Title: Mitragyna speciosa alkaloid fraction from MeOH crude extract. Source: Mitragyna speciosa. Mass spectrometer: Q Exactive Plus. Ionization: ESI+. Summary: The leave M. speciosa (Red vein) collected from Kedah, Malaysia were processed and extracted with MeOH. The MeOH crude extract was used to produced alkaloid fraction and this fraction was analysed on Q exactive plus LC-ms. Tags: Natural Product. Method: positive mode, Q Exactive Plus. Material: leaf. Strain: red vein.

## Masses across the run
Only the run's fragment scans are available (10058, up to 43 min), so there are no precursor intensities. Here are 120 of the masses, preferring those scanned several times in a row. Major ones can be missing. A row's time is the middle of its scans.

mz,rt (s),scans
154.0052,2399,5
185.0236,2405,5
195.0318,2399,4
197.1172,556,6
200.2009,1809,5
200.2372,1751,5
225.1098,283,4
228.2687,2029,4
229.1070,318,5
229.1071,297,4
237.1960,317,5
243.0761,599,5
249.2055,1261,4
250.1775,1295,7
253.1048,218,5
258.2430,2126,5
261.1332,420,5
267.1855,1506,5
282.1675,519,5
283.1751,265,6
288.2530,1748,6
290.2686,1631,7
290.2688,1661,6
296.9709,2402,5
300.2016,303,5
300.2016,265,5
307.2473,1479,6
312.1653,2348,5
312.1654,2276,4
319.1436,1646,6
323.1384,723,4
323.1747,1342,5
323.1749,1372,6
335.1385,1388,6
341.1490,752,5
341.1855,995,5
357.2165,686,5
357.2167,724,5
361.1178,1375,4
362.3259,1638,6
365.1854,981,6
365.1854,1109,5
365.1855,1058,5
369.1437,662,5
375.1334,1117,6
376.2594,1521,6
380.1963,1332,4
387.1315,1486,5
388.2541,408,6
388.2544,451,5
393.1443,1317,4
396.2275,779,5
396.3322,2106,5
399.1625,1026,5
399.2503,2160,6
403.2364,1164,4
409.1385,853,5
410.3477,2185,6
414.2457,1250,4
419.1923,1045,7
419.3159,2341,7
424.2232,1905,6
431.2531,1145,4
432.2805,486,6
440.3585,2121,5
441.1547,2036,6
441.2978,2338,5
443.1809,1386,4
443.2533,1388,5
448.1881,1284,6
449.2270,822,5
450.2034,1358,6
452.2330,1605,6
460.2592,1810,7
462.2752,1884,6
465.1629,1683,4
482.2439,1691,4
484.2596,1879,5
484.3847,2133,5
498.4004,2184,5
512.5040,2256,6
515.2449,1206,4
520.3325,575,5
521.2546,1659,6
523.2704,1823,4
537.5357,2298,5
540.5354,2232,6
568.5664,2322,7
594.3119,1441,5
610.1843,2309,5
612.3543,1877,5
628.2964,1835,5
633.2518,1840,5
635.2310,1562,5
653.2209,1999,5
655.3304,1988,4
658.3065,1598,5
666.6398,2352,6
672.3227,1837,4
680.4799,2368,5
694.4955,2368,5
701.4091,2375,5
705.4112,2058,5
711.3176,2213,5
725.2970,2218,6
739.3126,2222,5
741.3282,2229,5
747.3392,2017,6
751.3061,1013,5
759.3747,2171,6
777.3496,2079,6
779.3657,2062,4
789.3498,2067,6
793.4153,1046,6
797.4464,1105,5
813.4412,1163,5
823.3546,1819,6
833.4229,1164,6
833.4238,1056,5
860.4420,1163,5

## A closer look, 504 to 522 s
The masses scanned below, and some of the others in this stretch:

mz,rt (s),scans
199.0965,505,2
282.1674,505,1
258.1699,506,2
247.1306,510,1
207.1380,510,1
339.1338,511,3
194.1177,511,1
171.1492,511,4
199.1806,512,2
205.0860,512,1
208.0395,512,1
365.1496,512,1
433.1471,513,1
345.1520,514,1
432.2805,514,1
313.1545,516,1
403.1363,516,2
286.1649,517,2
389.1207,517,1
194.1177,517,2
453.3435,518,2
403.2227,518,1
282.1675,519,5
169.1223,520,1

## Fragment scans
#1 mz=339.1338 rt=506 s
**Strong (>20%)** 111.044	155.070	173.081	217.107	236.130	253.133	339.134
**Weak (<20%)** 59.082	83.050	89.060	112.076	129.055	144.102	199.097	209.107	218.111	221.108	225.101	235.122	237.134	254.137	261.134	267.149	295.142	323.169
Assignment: Neutral losses: C3H2O3 to 253.133. Fragments with one fitting formula: 89.060 C4H9O2+, 83.050 C5H7O+.

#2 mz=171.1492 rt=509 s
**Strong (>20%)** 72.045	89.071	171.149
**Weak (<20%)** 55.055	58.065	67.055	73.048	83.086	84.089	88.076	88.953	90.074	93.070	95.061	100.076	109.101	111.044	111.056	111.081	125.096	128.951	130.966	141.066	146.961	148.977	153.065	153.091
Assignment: Likely formula C9H18N2O ([M+H]+, ion C9H19N2O+). Estimated probability 0.89.
Structure candidates for C9H18N2O [M+H]+, most likely first:
3-Cyclohexyl-1,1-dimethylurea, CN(C)C(=O)NC1CCCCC1 0.14
other 0.86
Assigned peaks:
55.055: C4H7+ (loss of C5H12N2O)
72.045: C3H6NO+ (loss of C6H13N)
83.086: C6H11+ (loss of C3H8N2O)
89.071: C3H9N2O+ (loss of C6H10)
171.149: C9H19N2O+ precursor

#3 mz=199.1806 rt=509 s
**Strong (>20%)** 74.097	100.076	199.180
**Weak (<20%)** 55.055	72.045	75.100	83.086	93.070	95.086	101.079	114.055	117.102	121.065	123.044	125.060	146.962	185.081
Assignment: Likely formula C11H22N2O ([M+H]+, ion C11H23N2O+). Estimated probability 0.95. Likely class: Organic carbonic acids and derivatives.
Structure candidates for C11H22N2O [M+H]+, most likely first:
3-cyclohexyl-1,1-diethylurea, CCN(CC)C(=O)NC1CCCCC1 0.20
other 0.80
Assigned peaks:
72.045: C3H6NO+ (loss of C8H17N)
74.097: C4H12N+ (loss of C7H11NO)
83.086: C6H11+ (loss of C5H12N2O)
100.076: C5H10NO+ (loss of C6H13N)
199.180: C11H23N2O+ precursor

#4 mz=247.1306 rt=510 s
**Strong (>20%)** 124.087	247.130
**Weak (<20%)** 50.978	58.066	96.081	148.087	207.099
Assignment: Unknown.

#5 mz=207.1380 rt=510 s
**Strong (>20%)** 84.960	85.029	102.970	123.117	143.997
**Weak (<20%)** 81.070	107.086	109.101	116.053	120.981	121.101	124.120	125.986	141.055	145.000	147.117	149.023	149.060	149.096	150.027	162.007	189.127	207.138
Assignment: Tentative composition C13H19O2+. The call may need more than this one scan. Much of the strong signal is not assigned to this ion.

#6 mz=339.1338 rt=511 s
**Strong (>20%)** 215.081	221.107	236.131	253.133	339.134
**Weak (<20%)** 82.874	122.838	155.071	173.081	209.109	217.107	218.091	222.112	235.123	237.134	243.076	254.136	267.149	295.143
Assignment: Neutral losses: C3H2O3 to 253.133. Fragments with one fitting formula: 155.071 C8H11O3+.

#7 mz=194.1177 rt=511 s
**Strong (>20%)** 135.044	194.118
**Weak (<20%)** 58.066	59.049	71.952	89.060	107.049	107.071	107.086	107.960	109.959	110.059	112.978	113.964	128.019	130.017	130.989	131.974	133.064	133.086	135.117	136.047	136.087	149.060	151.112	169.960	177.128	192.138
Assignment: The ion is C11H16NO2+. Estimated probability 1.00.
Structure candidates for C11H16NO2 [M]+, most likely first:
(4-carboxyphenyl)methyl-trimethylazanium, C[N+](C)(C)Cc1ccc(C(=O)O)cc1 0.15
other 0.85
Assigned peaks:
58.066: C3H8N+ (loss of C8H8O2)
107.049: C7H7O+ (loss of C4H9NO)
135.044: C8H7O2+ (loss of C3H9N)
194.118: C11H16NO2+ precursor

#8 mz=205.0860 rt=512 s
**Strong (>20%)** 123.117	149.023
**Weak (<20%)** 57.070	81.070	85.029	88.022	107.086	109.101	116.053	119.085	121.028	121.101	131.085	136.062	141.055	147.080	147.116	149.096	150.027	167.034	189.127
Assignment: The ion is C12H13O3+. Estimated probability 0.98.
Assigned peaks:
57.070: C4H9+ (loss of C8H4O3)
85.029: C4H5O2+ (loss of C8H8O)
149.023: C8H5O3+ (loss of C4H8)
149.096: C10H13O+ (loss of C2O2)

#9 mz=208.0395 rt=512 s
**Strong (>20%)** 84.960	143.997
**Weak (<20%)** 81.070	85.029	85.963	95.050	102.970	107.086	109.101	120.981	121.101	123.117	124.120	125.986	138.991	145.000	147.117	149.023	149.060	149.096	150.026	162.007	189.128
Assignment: Probably not a sample metabolite as such: calcium adduct ion, CaC7H10N3O2+. Estimated probability 0.80.

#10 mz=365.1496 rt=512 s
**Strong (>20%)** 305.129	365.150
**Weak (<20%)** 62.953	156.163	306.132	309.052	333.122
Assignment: Likely formula C21H20N2O4 ([M+H]+, ion C21H21N2O4+). Estimated probability 0.97.
Structure candidates for C21H20N2O4 [M+H]+, most likely first:
CCC(O)(C(=O)OC)c1cc2n(c(=O)c1C)Cc1cc3ccccc3nc1-2 0.10
CCC1(O)c2cc3n(c(=O)c2COC1OC)Cc1cc2ccccc2nc1-3 0.05
other 0.85
Assigned peaks:
305.129: C19H17N2O2+ (loss of C2H4O2)
333.122: C20H17N2O3+ (loss of CH4O)
365.150: C21H21N2O4+ precursor

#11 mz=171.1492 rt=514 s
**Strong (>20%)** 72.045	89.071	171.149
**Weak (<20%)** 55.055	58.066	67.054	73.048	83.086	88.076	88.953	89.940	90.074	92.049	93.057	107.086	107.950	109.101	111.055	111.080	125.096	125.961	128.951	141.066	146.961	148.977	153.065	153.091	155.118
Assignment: Likely formula C9H18N2O ([M+H]+, ion C9H19N2O+). Estimated probability 0.89.
Structure candidates for C9H18N2O [M+H]+, most likely first:
3-Cyclohexyl-1,1-dimethylurea, CN(C)C(=O)NC1CCCCC1 0.14
other 0.86
Assigned peaks:
55.055: C4H7+ (loss of C5H12N2O)
72.045: C3H6NO+ (loss of C6H13N)
83.086: C6H11+ (loss of C3H8N2O)
89.071: C3H9N2O+ (loss of C6H10)
171.149: C9H19N2O+ precursor

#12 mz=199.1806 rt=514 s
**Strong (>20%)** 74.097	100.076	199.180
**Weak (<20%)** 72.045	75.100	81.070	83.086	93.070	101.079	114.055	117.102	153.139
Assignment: Likely formula C11H22N2O ([M+H]+, ion C11H23N2O+). Estimated probability 0.95. Likely class: Organic carbonic acids and derivatives.
Structure candidates for C11H22N2O [M+H]+, most likely first:
3-cyclohexyl-1,1-diethylurea, CCN(CC)C(=O)NC1CCCCC1 0.20
other 0.80
Assigned peaks:
72.045: C3H6NO+ (loss of C8H17N)
74.097: C4H12N+ (loss of C7H11NO)
83.086: C6H11+ (loss of C5H12N2O)
100.076: C5H10NO+ (loss of C6H13N)
199.180: C11H23N2O+ precursor

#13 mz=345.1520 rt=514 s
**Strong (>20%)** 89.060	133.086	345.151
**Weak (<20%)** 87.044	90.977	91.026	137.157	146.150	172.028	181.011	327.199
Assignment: Fragments with one fitting formula: 89.060 C4H9O2+, 87.044 C4H7O2+. Commonly read as 89.060 (polyethylene glycol unit), though other structures fit.

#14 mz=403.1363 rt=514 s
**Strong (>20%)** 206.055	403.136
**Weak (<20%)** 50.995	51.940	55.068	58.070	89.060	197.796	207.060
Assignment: Tentative composition C19H24NaO8+. Estimated probability 0.65.
Structure candidates for C19H24O8 [M+Na]+, most likely first:
COc1cc(OC)c(OC(CO)C(O)c2ccc(O)c(OC)c2)c(OC)c1 (in silico) 0.11
COc1cc(C(O)C(CO)Oc2c(OC)cc(CO)cc2OC)ccc1O 0.10
other 0.79
Assigned peaks:
89.060: C4H9O2+
206.055: C9H11NaO4+•
403.136: C19H24NaO8+ precursor

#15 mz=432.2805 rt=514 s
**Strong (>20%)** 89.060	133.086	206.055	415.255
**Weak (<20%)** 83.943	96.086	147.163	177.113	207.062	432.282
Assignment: Tentative composition C18H42NO10+. The call may need more than this one scan. Estimated probability 0.77.
Structure candidates for C18H38O10 [M+NH4]+, most likely first:
Nonaethylene glycol, OCCOCCOCCOCCOCCOCCOCCOCCOCCO 0.55
other 0.45
Assigned peaks:
89.060: C4H9O2+
133.086: C6H13O3+
177.113: C8H17O4+
415.255: C18H39O10+ (loss of NH3)
432.282: C18H42NO10+ precursor

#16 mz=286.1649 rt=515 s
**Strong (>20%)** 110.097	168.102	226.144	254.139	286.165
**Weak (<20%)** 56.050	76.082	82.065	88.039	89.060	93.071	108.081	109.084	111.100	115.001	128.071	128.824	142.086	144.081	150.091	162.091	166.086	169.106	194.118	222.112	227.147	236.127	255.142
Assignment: Likely formula C14H23NO5 ([M+H]+, ion C14H24NO5+). Estimated probability 0.73.
Assigned peaks:
56.050: C3H6N+
82.065: C5H8N+
108.081: C7H10N+ (loss of C7H14O5)
110.097: C7H12N+ (loss of C7H12O5)
142.086: C7H12NO2+ (loss of C7H12O3)
168.102: C9H14NO2+ (loss of C5H10O3)
194.118: C11H16NO2+ (loss of C3H8O3)
222.112: C12H16NO3+
226.144: C12H20NO3+ (loss of C2H4O2)
254.139: C13H20NO4+ (loss of CH4O)
286.165: C14H24NO5+ precursor

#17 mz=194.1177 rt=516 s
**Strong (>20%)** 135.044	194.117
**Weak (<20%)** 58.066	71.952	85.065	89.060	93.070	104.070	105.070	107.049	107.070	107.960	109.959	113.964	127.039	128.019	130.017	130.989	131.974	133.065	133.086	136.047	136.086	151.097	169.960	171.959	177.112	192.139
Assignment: The ion is C11H16NO2+. Estimated probability 1.00.
Structure candidates for C11H16NO2 [M]+, most likely first:
(4-carboxyphenyl)methyl-trimethylazanium, C[N+](C)(C)Cc1ccc(C(=O)O)cc1 0.15
other 0.85
Assigned peaks:
58.066: C3H8N+ (loss of C8H8O2)
85.065: C5H9O+ (loss of C6H7NO)
107.049: C7H7O+ (loss of C4H9NO)
135.044: C8H7O2+ (loss of C3H9N)
194.117: C11H16NO2+ precursor

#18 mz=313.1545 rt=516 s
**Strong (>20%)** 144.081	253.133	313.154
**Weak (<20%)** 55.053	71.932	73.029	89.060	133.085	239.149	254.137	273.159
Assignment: Likely formula C18H20N2O3 ([M+H]+, ion C18H21N2O3+). Estimated probability 0.74.
Assigned peaks:
73.029: C3H5O2+
144.081: C10H10N+ (loss of C8H11NO3)
253.133: C16H17N2O+ (loss of C2H4O2)
313.154: C18H21N2O3+ precursor

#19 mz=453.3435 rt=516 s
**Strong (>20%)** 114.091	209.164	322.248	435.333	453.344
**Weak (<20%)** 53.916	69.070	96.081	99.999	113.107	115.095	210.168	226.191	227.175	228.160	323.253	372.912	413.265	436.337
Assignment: The ion is C24H45N4O4+. Estimated probability 0.99. Likely class: Lactams.
Assigned peaks:
69.070: C5H9+
96.081: C6H10N+
113.107: C6H13N2+
114.091: C6H12NO+
209.164: C12H21N2O+
226.191: C12H24N3O+
227.175: C12H23N2O2+
228.160: C12H22NO3+
322.248: C18H32N3O2+ (loss of C6H13NO2)
435.333: C24H43N4O3+ (loss of H2O)
453.344: C24H45N4O4+ precursor

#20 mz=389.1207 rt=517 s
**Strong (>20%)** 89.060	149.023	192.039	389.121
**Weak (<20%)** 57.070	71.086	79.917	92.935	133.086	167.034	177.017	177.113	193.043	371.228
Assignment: Tentative formulas, best first: C18H22NaO8+, score 0.55. If right, neutral C18H22O8, [M+Na]+. If C18H22NaO8+: fragment formulas: 177.113 C8H17O4+, 177.017 C7H6NaO4+, 167.034 C8H7O4+, 149.023 C8H5O3+, 133.086 C6H13O3+, 89.060 C4H9O2+, 71.086 C5H11+, 57.070 C4H9+.

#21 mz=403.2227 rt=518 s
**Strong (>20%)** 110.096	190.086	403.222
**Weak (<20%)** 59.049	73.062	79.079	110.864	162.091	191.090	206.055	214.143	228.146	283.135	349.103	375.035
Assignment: Likely formula C22H30N2O5 ([M+H]+, ion C22H31N2O5+). Estimated probability 0.87.
Assigned peaks:
59.049: C3H7O+
110.096: C7H12N+
162.091: C10H12NO+
190.086: C11H12NO2+
214.143: C11H20NO3+ (loss of C11H11NO2)
283.135: C18H19O3+ (loss of C4H12N2O2)
403.222: C22H31N2O5+ precursor

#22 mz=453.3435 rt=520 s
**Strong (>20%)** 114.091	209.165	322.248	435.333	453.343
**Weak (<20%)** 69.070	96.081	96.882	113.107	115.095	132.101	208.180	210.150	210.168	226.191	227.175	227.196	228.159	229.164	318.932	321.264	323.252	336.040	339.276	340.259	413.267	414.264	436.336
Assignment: The ion is C24H45N4O4+. Estimated probability 0.99. Likely class: Lactams.
Assigned peaks:
69.070: C5H9+
96.081: C6H10N+
113.107: C6H13N2+
114.091: C6H12NO+
208.180: C12H22N3+
209.165: C12H21N2O+
226.191: C12H24N3O+
227.175: C12H23N2O2+
228.159: C12H22NO3+
322.248: C18H32N3O2+ (loss of C6H13NO2)
339.276: C18H35N4O2+ (loss of C6H10O2)
340.259: C18H34N3O3+ (loss of C6H11NO)
435.333: C24H43N4O3+ (loss of H2O)
453.343: C24H45N4O4+ precursor

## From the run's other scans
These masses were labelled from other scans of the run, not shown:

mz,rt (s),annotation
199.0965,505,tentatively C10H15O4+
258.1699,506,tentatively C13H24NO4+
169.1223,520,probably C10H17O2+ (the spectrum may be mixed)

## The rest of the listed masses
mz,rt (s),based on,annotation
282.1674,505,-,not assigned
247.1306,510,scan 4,not assigned
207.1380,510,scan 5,tentatively C13H19O2+ (the spectrum may be mixed)
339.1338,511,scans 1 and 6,not assigned
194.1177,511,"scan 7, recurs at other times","C11H16NO2+ (perhaps background, or a peak's tail)"
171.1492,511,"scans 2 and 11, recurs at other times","probably C9H18N2O [M+H]+ (perhaps background, or a peak's tail)"
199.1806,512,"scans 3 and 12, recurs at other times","probably C11H22N2O [M+H]+ (perhaps background, or a peak's tail)"
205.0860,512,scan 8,C12H13O3+
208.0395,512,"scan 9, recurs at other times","probably a calcium adduct ion (perhaps background, or a peak's tail)"
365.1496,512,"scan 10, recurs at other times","probably C21H20N2O4 [M+H]+ (perhaps background, or a peak's tail)"
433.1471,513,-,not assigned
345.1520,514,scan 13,not assigned
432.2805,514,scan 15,tentatively C18H42NO10+
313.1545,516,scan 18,probably C18H20N2O3 [M+H]+
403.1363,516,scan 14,tentatively C19H24NaO8+
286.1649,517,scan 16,probably C14H23NO5 [M+H]+
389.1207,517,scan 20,not assigned
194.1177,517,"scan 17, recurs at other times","C11H16NO2+ (perhaps background, or a peak's tail)"
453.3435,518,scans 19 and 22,C24H45N4O4+
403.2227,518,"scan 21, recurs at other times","probably C22H30N2O5 [M+H]+ (perhaps background, or a peak's tail)"
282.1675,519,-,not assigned